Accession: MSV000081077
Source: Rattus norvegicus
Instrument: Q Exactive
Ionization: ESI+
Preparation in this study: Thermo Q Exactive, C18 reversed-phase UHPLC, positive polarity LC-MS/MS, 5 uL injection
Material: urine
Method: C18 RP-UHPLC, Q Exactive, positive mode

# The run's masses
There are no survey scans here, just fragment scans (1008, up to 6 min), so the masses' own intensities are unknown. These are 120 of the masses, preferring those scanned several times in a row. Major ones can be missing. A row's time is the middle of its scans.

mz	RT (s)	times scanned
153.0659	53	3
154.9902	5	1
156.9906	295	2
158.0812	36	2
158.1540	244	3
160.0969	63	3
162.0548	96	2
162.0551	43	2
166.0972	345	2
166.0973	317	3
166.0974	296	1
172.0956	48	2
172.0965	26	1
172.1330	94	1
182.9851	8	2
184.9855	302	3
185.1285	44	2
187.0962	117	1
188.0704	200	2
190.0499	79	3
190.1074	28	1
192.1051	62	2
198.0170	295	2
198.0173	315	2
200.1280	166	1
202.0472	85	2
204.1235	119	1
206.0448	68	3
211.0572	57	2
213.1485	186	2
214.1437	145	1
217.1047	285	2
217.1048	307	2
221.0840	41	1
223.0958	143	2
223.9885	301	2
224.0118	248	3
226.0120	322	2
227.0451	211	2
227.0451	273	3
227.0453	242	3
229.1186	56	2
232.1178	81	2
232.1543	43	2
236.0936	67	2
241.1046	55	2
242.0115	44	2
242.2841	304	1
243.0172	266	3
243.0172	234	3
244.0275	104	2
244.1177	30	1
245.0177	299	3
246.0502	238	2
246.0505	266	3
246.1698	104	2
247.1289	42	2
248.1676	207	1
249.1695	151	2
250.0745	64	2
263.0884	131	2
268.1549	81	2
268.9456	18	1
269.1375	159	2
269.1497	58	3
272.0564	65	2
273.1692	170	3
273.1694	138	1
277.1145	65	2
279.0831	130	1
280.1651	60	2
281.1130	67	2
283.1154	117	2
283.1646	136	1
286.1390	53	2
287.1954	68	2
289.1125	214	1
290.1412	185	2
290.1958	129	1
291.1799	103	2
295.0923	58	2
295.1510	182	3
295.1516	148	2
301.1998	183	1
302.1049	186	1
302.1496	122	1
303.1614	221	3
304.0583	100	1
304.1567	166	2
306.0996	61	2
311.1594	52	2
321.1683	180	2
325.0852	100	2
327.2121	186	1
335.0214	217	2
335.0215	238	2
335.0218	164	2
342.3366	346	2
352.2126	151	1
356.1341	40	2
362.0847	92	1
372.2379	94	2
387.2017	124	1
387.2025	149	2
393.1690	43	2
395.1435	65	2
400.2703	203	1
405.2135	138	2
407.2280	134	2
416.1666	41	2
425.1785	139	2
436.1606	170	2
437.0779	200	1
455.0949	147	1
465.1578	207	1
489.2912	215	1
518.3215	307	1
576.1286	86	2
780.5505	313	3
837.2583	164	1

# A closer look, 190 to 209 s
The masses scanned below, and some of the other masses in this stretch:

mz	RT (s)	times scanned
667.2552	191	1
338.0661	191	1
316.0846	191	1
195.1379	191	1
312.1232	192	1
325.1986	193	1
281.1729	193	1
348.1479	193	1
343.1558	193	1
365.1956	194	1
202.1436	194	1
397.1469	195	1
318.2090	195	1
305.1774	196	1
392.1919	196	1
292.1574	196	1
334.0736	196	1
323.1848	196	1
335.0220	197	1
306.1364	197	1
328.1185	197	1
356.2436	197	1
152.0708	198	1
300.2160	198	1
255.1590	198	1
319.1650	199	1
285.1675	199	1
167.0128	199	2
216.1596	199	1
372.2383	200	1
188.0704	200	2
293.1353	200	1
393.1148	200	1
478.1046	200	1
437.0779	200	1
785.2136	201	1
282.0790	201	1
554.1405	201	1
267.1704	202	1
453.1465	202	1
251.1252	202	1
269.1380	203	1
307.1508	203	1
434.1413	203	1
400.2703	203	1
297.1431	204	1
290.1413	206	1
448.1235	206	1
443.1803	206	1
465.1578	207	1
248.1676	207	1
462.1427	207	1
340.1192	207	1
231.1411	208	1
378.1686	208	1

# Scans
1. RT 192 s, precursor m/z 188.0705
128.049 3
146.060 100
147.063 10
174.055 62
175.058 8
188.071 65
Ion formula C11H10NO2+; adduct and structure open.
Fragment ions: 146.060 = C9H8NO+ (C2H2O lost) | 174.055 = C10H8NO2+ (CH2 lost) | 188.071 = precursor

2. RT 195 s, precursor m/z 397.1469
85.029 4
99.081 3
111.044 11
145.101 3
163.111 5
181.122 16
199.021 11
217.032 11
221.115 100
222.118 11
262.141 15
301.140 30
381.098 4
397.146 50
Ion C17H26NaO9+, likely [M+Na]+ of C17H26O9; structure open.
Fragment ions: 111.044 = C6H7O2+ | 163.111 = C11H15O+ | 181.122 = C11H17O2+ | 199.021 = C6H8NaO6+ | 217.032 = C6H10NaO7+ | 221.115 = C11H18NaO3+ | 301.140 = C16H22NaO4+ (CH4O5 lost) | 397.146 = precursor

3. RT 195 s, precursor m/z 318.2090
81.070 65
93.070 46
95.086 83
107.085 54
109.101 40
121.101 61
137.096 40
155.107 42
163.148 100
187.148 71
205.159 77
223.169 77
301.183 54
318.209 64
Ion formula C16H32NO3S+; adduct and structure open.
Fragment ions: 81.070 = C6H9+ | 93.070 = C7H9+ | 95.086 = C7H11+ | 107.085 = C8H11+ | 109.101 = C8H13+ | 121.101 = C9H13+ | 137.096 = C9H13O+ | 155.107 = C9H15O2+ | 163.148 = C12H19+ | 187.148 = C14H19+ | 205.159 = C14H21O+ | 223.169 = C14H23O2+ | 301.183 = C16H29O3S+ (NH3 lost) | 318.209 = precursor

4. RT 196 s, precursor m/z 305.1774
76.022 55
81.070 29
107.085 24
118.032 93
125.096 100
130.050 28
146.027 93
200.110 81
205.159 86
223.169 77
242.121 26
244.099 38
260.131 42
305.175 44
Ion formula probably C18H25O4+. Some main peaks are unassigned, so the spectrum may be mixed.

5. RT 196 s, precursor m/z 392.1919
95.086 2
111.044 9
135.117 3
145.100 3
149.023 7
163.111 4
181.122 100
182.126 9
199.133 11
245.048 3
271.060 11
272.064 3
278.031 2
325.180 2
Comes out with scan 2, and the two masses fit one molecule, C17H26O9, as [M+Na]+ there and [M+NH4]+ here. That would make the ion C17H30NO9+.
Fragment ions: 111.044 = C6H7O2+ | 149.023 = C8H5O3+ | 181.122 = C11H17O2+ | 199.133 = C11H19O3+

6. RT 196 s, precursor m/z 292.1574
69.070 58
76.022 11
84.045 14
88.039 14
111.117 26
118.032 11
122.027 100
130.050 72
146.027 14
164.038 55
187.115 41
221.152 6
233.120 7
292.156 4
Ion C13H26NO4S+, likely [M+H]+ of C13H25NO4S; structure open. Class: Carboxylic acids and derivatives.
Candidates for C13H25NO4S [M+H]+, with the chance of each: CCCCCCCC(O)SCC(NC(C)=O)C(=O)O (in silico) (0.09) | CCCCCC(CCO)SCC(NC(C)=O)C(=O)O (in silico) (0.03) | other (0.88)
Fragment ions: 69.070 = C5H9+ | 76.022 = C2H6NS+ | 84.045 = C4H6NO+ | 88.039 = C3H6NO2+ | 111.117 = C8H15+ | 118.032 = C4H8NOS+ | 122.027 = C3H8NO2S+ | 130.050 = C5H8NO3+ | 146.027 = C5H8NO2S+ | 164.038 = C5H10NO3S+ | 187.115 = C10H19OS+ | 233.120 = C11H21O3S+ (C2H5NO lost) | 292.156 = precursor

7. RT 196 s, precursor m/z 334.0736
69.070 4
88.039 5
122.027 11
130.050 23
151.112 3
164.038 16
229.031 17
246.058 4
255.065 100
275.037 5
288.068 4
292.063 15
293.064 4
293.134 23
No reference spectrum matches. Formula candidates: C16H16NO5S+ 0.76. Top candidate: [M+H]+ of C16H15NO5S. Assuming C16H16NO5S+: fragment formulas: 292.063 C14H14NO4S+, 275.037 C14H11O4S+, 255.065 C15H11O4+, 246.058 C13H12NO2S+, 229.031 C13H9O2S+, 164.038 C5H10NO3S+, 130.050 C5H8NO3+, 122.027 C3H8NO2S+, 88.039 C3H6NO2+, 69.070 C5H9+. Precursor loses C2H2O to 292.063.

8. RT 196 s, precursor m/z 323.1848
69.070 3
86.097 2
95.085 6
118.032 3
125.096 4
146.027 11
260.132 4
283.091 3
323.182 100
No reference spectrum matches. No confident formula. Low-mass fragments fit 125.096 C8H13O+, 95.085 C7H11+, 69.070 C5H9+.

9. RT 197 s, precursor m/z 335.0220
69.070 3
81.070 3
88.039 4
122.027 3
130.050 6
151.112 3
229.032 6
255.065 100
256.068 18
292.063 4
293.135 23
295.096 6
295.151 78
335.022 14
Ion formula probably C15H11O7S+.

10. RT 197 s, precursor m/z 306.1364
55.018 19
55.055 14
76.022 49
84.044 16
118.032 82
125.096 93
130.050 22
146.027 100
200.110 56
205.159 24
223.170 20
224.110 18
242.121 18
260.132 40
Ion C13H24NO5S+, likely [M+H]+ of C13H23NO5S; structure open. Class: Carboxylic acids and derivatives.
Fragment ions: 55.018 = C3H3O+ | 55.055 = C4H7+ | 76.022 = C2H6NS+ | 84.044 = C4H6NO+ | 118.032 = C4H8NOS+ | 125.096 = C8H13O+ | 130.050 = C5H8NO3+ | 146.027 = C5H8NO2S+ | 200.110 = C10H18NOS+ | 224.110 = C12H18NOS+ | 242.121 = C12H20NO2S+ (CH2O2 + H2O lost) | 260.132 = C12H22NO3S+ (CH2O2 lost)

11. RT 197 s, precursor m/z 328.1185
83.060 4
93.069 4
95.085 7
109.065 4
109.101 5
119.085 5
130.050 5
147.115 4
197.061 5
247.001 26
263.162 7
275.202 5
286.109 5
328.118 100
Appears at about the same time as scan 10, and the two masses fit one molecule, C13H23NO5S, as [M+H]+ there and [M+Na]+ here. That would make the ion C13H23NNaO5S+.
Fragment ions: 93.069 = C7H9+ | 95.085 = C7H11+ | 109.065 = C7H9O+ | 109.101 = C8H13+ | 119.085 = C9H11+ | 130.050 = C5H8NO3+ | 197.061 = C8H14NaO2S+ | 286.109 = C11H21NNaO4S+ (C2H2O lost) | 328.118 = precursor

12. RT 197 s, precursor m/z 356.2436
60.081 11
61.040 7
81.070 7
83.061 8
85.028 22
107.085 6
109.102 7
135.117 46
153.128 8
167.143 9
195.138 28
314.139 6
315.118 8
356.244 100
CAR 12:2;O, C19H33NO5, [M+H]+; acylcarnitine by its class-specific fragments. Only the carbons, unsaturation and extra oxygens of the chain are known.
Fragment ions: 60.081 = C3H10N+ | 81.070 = C6H9+ | 85.028 = C4H5O2+ | 107.085 = C8H11+ | 109.102 = C8H13+ | 135.117 = C10H15+ | 153.128 = C10H17O+ | 167.143 = C11H19O+ | 195.138 = C12H19O2+ | 356.244 = precursor

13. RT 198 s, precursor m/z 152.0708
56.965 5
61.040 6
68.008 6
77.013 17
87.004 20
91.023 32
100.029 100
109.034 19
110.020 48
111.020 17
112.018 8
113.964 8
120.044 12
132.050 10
Ion formula probably C8H10NO2+. Some main peaks are unassigned, so the spectrum may be mixed.

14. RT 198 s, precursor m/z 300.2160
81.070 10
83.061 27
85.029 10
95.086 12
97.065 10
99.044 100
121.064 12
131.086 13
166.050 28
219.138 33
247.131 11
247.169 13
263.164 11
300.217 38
Ion formula probably C16H30NO4+. This scan alone may not settle the call.
Fragment ions: 81.070 = C6H9+ | 85.029 = C4H5O2+ | 95.086 = C7H11+ | 97.065 = C6H9O+ | 99.044 = C5H7O2+ | 121.064 = C8H9O+ | 131.086 = C10H11+ | 219.138 = C14H19O2+ | 247.169 = C16H23O2+ (2 H2O + NH3 lost) | 300.217 = precursor

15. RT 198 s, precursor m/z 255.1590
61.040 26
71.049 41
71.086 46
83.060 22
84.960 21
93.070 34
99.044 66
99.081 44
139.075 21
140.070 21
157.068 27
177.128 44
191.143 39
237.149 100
Ion formula C14H23O4+; adduct and structure open.
Fragment ions: 71.049 = C4H7O+ | 71.086 = C5H11+ | 93.070 = C7H9+ | 99.044 = C5H7O2+ | 99.081 = C6H11O+ | 139.075 = C8H11O2+ | 177.128 = C12H17O+ (C2H6O3 lost) | 191.143 = C13H19O+ (CH2O2 + H2O lost) | 237.149 = C14H21O3+ (H2O lost)

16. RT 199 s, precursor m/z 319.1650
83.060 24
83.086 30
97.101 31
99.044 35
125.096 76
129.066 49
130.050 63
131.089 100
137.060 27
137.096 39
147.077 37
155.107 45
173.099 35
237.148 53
Ion formula probably C17H23N2O4+. Class: Carboxylic acids and derivatives.
Fragment ions: 83.060 = C4H7N2+ | 83.086 = C6H11+ | 97.101 = C7H13+ | 99.044 = C5H7O2+ | 125.096 = C8H13O+ | 129.066 = C5H9N2O2+ | 130.050 = C5H8NO3+ | 137.060 = C8H9O2+ | 137.096 = C9H13O+ | 147.077 = C5H11N2O3+ | 155.107 = C9H15O2+ | 237.148 = C14H21O3+ (C3H2N2O lost)

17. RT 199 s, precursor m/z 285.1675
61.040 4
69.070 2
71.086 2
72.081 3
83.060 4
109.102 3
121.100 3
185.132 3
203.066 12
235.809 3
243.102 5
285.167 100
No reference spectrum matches. No confident formula. Low-mass fragments fit 109.102 C8H13+, 83.060 C4H7N2+, 72.081 C4H10N+, 71.086 C5H11+, 69.070 C5H9+.

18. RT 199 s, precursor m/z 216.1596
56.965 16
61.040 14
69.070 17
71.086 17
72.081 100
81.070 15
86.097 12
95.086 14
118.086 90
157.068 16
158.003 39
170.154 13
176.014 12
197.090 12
Ion C11H22NO3+, likely [M+H]+ of C11H21NO3; structure open. Class: Carboxylic acids and derivatives.
Candidates for C11H21NO3 [M+H]+, with the chance of each: Val-C6:0, CCCCCC(=O)NC(C(=O)O)C(C)C (0.14) | other (0.86)
Fragment ions: 69.070 = C5H9+ | 71.086 = C5H11+ | 72.081 = C4H10N+ | 81.070 = C6H9+ | 86.097 = C5H12N+ | 95.086 = C7H11+ | 118.086 = C5H12NO2+ (C6H10O lost) | 170.154 = C10H20NO+ (CH2O2 lost)

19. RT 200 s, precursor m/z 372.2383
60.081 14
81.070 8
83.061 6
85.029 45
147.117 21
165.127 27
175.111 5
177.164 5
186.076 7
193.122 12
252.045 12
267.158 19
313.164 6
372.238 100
CAR 12:2;O2, C19H33NO6, [M+H]+; acylcarnitine by its class-specific fragments. Only the carbons, unsaturation and extra oxygens of the chain are known.
Fragment ions: 60.081 = C3H10N+ | 81.070 = C6H9+ | 85.029 = C4H5O2+ | 147.117 = C11H15+ | 165.127 = C11H17O+ | 175.111 = C12H15O+ | 177.164 = C13H21+ | 186.076 = C8H12NO4+ | 193.122 = C12H17O2+ | 267.158 = C15H23O4+ | 313.164 = C16H25O6+ (C3H9N lost) | 372.238 = precursor

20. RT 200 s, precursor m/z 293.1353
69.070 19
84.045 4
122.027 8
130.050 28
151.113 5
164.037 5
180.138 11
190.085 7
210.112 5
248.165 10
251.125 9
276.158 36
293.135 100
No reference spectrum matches. No confident formula. Precursor loses C2H2O to 251.125. Low-mass fragments fit 130.050 C5H8NO3+, 84.045 C4H6NO+, 69.070 C5H9+.

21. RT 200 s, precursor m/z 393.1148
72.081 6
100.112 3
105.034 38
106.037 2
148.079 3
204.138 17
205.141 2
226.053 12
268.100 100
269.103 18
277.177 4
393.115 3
Ion C15H25N2O6S2+, likely [M+H]+ of C15H24N2O6S2; structure open.
Candidates for C15H24N2O6S2 [M+H]+, with the chance of each: CCCN(CCC)S(=O)(=O)c1ccc(C(=O)NCCS(=O)(=O)O)cc1 (in silico) (0.23) | other (0.77)
Fragment ions: 72.081 = C4H10N+ | 105.034 = C7H5O+ | 204.138 = C13H18NO+ | 226.053 = C10H12NO3S+ | 268.100 = C13H18NO3S+ | 393.115 = precursor

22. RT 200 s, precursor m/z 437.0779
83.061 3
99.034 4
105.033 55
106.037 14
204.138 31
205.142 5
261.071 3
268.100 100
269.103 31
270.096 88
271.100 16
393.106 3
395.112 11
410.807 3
Comes out with scan 21, and together they fit one molecule, C15H24N2O6S2, as [M+H]+ there and [M+2Na-H]+ here. From this scan alone: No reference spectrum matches. Formula candidates: C16H22ClN2O8S+ 0.15.

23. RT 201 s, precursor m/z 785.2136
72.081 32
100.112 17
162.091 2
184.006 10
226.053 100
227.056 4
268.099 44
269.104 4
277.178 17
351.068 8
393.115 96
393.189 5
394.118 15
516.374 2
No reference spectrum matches. No confident formula. Low-mass fragments fit 100.112 C6H14N+, 72.081 C4H10N+.

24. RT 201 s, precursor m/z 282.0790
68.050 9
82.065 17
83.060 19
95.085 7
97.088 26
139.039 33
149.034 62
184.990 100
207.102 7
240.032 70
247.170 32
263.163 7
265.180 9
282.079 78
Ion formula C13H16NO4S+; adduct and structure open. Class: Benzene and substituted derivatives.
Fragment ions: 68.050 = C4H6N+ | 82.065 = C5H8N+ | 95.085 = C7H11+ | 139.039 = C7H7O3+ | 184.990 = C7H5O4S+ (C6H11N lost) | 207.102 = C12H15O3+ (CHNOS lost) | 240.032 = C10H10NO4S+ (C3H6 lost) | 282.079 = precursor

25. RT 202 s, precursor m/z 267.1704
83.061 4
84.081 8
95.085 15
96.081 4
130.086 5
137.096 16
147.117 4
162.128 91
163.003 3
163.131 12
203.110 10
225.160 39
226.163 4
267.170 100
Ion C14H23N2O3+, likely [M+H]+ of C14H22N2O3; structure open. Class: Carboxylic acids and derivatives.
Candidates for C14H22N2O3 [M+H]+, with the chance of each: CC(=O)NC(CCCCn1c(C)ccc1C)C(=O)O (in silico) (0.19) | other (0.81)
Fragment ions: 83.061 = C4H7N2+ | 84.081 = C5H10N+ | 95.085 = C7H11+ | 96.081 = C6H10N+ | 130.086 = C6H12NO2+ | 137.096 = C9H13O+ | 162.128 = C11H16N+ | 225.160 = C12H21N2O2+ (C2H2O lost) | 267.170 = precursor

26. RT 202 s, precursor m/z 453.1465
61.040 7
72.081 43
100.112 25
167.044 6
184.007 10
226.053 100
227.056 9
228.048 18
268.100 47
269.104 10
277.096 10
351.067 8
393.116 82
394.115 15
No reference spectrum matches. Formula candidates: C16H29N4O7S2+ 0.08. Low-mass fragments fit 100.112 C6H14N+, 72.081 C4H10N+.

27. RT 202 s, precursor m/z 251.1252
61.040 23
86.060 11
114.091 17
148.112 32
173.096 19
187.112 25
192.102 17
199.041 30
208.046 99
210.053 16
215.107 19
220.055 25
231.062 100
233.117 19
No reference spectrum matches. No confident formula. Low-mass fragments fit 148.112 C10H14N+, 114.091 C6H12NO+, 86.060 C4H8NO+.

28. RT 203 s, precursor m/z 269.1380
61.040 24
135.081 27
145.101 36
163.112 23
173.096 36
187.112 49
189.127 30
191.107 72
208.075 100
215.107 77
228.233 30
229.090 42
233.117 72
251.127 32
Ion C14H21O5+, likely [M+H]+ of C14H20O5; structure open.
Fragment ions: 135.081 = C9H11O+ | 145.101 = C11H13+ | 163.112 = C11H15O+ | 173.096 = C12H13O+ | 187.112 = C13H15O+ | 189.127 = C13H17O+ (CH4O4 lost) | 191.107 = C12H15O2+ (C2H6O3 lost) | 215.107 = C14H15O2+ (3 H2O lost) | 233.117 = C14H17O3+ (2 H2O lost) | 251.127 = C14H19O4+ (H2O lost)

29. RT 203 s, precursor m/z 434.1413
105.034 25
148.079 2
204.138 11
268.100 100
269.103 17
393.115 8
Ion formula probably C17H28N3O6S2+. This ion alone may not settle the call.
Fragment ions: 105.034 = C7H5O+ | 204.138 = C13H18NO+ | 268.100 = C13H18NO3S+ | 393.115 = C15H25N2O6S2+ (C2H3N lost)

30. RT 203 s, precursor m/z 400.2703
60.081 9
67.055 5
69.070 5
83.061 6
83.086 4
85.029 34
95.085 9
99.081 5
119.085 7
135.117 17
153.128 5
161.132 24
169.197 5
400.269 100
[M+H]+ of CAR 14:2;O2, C21H37NO6 (rule-based lipid annotation).
Fragment ions: 60.081 = C3H10N+ | 67.055 = C5H7+ | 69.070 = C5H9+ | 83.086 = C6H11+ | 85.029 = C4H5O2+ | 95.085 = C7H11+ | 99.081 = C6H11O+ | 119.085 = C9H11+ | 135.117 = C10H15+ | 153.128 = C10H17O+ | 161.132 = C12H17+ | 400.269 = precursor

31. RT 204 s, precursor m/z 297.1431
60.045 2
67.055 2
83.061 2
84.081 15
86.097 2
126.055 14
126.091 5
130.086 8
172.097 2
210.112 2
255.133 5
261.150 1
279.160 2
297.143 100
Ion C14H21N2O5+, likely [M+H]+ of C14H20N2O5; structure open. Class: Carboxylic acids and derivatives.
Candidates, with the chance of each: CC(=O)NC(CCCCn1ccc(=O)c(O)c1C)C(=O)O as [M+H]+ (in silico) (0.07) | CC(=O)NC(CCCC[n+]1cc(O)cc(CO)c1)C(=O)O as [M]+ (0.06) | CC(=O)NC(CCCCn1cc(O)c(=O)cc1C)C(=O)O as [M+H]+ (in silico) (0.05) | other (0.82)
Fragment ions: 60.045 = C2H6NO+ | 67.055 = C5H7+ | 83.061 = C4H7N2+ | 84.081 = C5H10N+ | 86.097 = C5H12N+ | 126.055 = C6H8NO2+ | 126.091 = C7H12NO+ | 130.086 = C6H12NO2+ | 172.097 = C8H14NO3+ | 210.112 = C11H16NO3+ (C3H5NO2 lost) | 255.133 = C12H19N2O4+ (C2H2O lost) | 297.143 = precursor

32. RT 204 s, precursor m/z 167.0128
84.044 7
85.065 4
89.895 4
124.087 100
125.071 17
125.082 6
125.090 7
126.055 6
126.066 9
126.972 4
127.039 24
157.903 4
Probably not a sample metabolite as such: iron adduct ion, FeC5H12ONa+. This scan alone may not settle the call.

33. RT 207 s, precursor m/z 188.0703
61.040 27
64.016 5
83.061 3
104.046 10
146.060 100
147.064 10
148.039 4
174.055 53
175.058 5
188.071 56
Ion formula C11H10NO2+; adduct and structure open.
Fragment ions: 146.060 = C9H8NO+ (C2H2O lost) | 148.039 = C8H6NO2+ (C3H4 lost) | 174.055 = C10H8NO2+ (CH2 lost) | 188.071 = precursor

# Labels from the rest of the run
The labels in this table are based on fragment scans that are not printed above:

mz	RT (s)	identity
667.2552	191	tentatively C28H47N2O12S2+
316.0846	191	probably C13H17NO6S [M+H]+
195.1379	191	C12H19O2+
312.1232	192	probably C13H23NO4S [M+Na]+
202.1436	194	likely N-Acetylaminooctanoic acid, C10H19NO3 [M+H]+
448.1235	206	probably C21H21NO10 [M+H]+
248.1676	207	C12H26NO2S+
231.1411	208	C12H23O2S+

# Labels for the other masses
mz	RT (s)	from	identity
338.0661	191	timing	probably [M+Na]+ of the molecule that gives 316.0846 (C13H17NO6S)
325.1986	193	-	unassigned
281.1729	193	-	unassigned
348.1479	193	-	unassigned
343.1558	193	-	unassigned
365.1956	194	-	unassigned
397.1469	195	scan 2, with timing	probably [M+Na]+ of the molecule that gives 392.1919 (C17H26O9)
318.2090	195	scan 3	C16H32NO3S+
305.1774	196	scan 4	tentatively C18H25O4+ (the spectrum may be mixed)
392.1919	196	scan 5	probably C17H26O9 [M+NH4]+
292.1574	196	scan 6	probably C13H25NO4S [M+H]+
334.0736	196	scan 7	unassigned
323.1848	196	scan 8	unassigned
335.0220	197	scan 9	tentatively C15H11O7S+
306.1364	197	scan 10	probably C13H23NO5S [M+H]+
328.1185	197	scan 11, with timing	probably [M+Na]+ of the molecule that gives 306.1364 (C13H23NO5S)
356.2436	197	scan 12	CAR 12:2;O, C19H33NO5 [M+H]+
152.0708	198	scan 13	tentatively C8H10NO2+ (the spectrum may be mixed)
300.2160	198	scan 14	tentatively C16H30NO4+
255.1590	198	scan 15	C14H23O4+
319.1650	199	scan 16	tentatively C17H23N2O4+
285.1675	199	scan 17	unassigned
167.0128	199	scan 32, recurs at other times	probably an iron adduct ion (perhaps background, or a peak's tail)
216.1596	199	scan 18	probably C11H21NO3 [M+H]+
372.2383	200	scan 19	CAR 12:2;O2, C19H33NO6 [M+H]+
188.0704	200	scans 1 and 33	C11H10NO2+
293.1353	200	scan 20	unassigned
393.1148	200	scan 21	probably C15H24N2O6S2 [M+H]+
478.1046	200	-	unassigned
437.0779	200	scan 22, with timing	probably [M+2Na-H]+ of the molecule that gives 393.1148 (C15H24N2O6S2)
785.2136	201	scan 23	unassigned
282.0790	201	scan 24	C13H16NO4S+
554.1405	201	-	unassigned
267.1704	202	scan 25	probably C14H22N2O3 [M+H]+
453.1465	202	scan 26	unassigned
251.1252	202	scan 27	unassigned
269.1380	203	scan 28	probably C14H20O5 [M+H]+
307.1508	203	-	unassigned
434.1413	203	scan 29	tentatively C17H28N3O6S2+
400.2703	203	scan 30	CAR 14:2;O2, C21H37NO6 [M+H]+
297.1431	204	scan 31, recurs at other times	probably C14H20N2O5 [M+H]+ (perhaps background, or a peak's tail)
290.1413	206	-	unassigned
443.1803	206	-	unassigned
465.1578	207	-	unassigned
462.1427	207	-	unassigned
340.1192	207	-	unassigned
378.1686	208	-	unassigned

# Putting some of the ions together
- At 191 s, 2 masses probably come from one molecule, C13H17NO6S: 316.0846 [M+H]+ and 338.0661 [M+Na]+.
- At 196 s, 2 masses probably come from one molecule, C17H26O9: 392.1919 [M+NH4]+ and 397.1469 [M+Na]+.
- At 197 s, 2 masses probably come from one molecule, C13H23NO5S: 306.1364 [M+H]+ and 328.1185 [M+Na]+.
- At 200 s, 2 masses probably come from one molecule, C15H24N2O6S2: 393.1148 [M+H]+ and 437.0779 [M+2Na-H]+.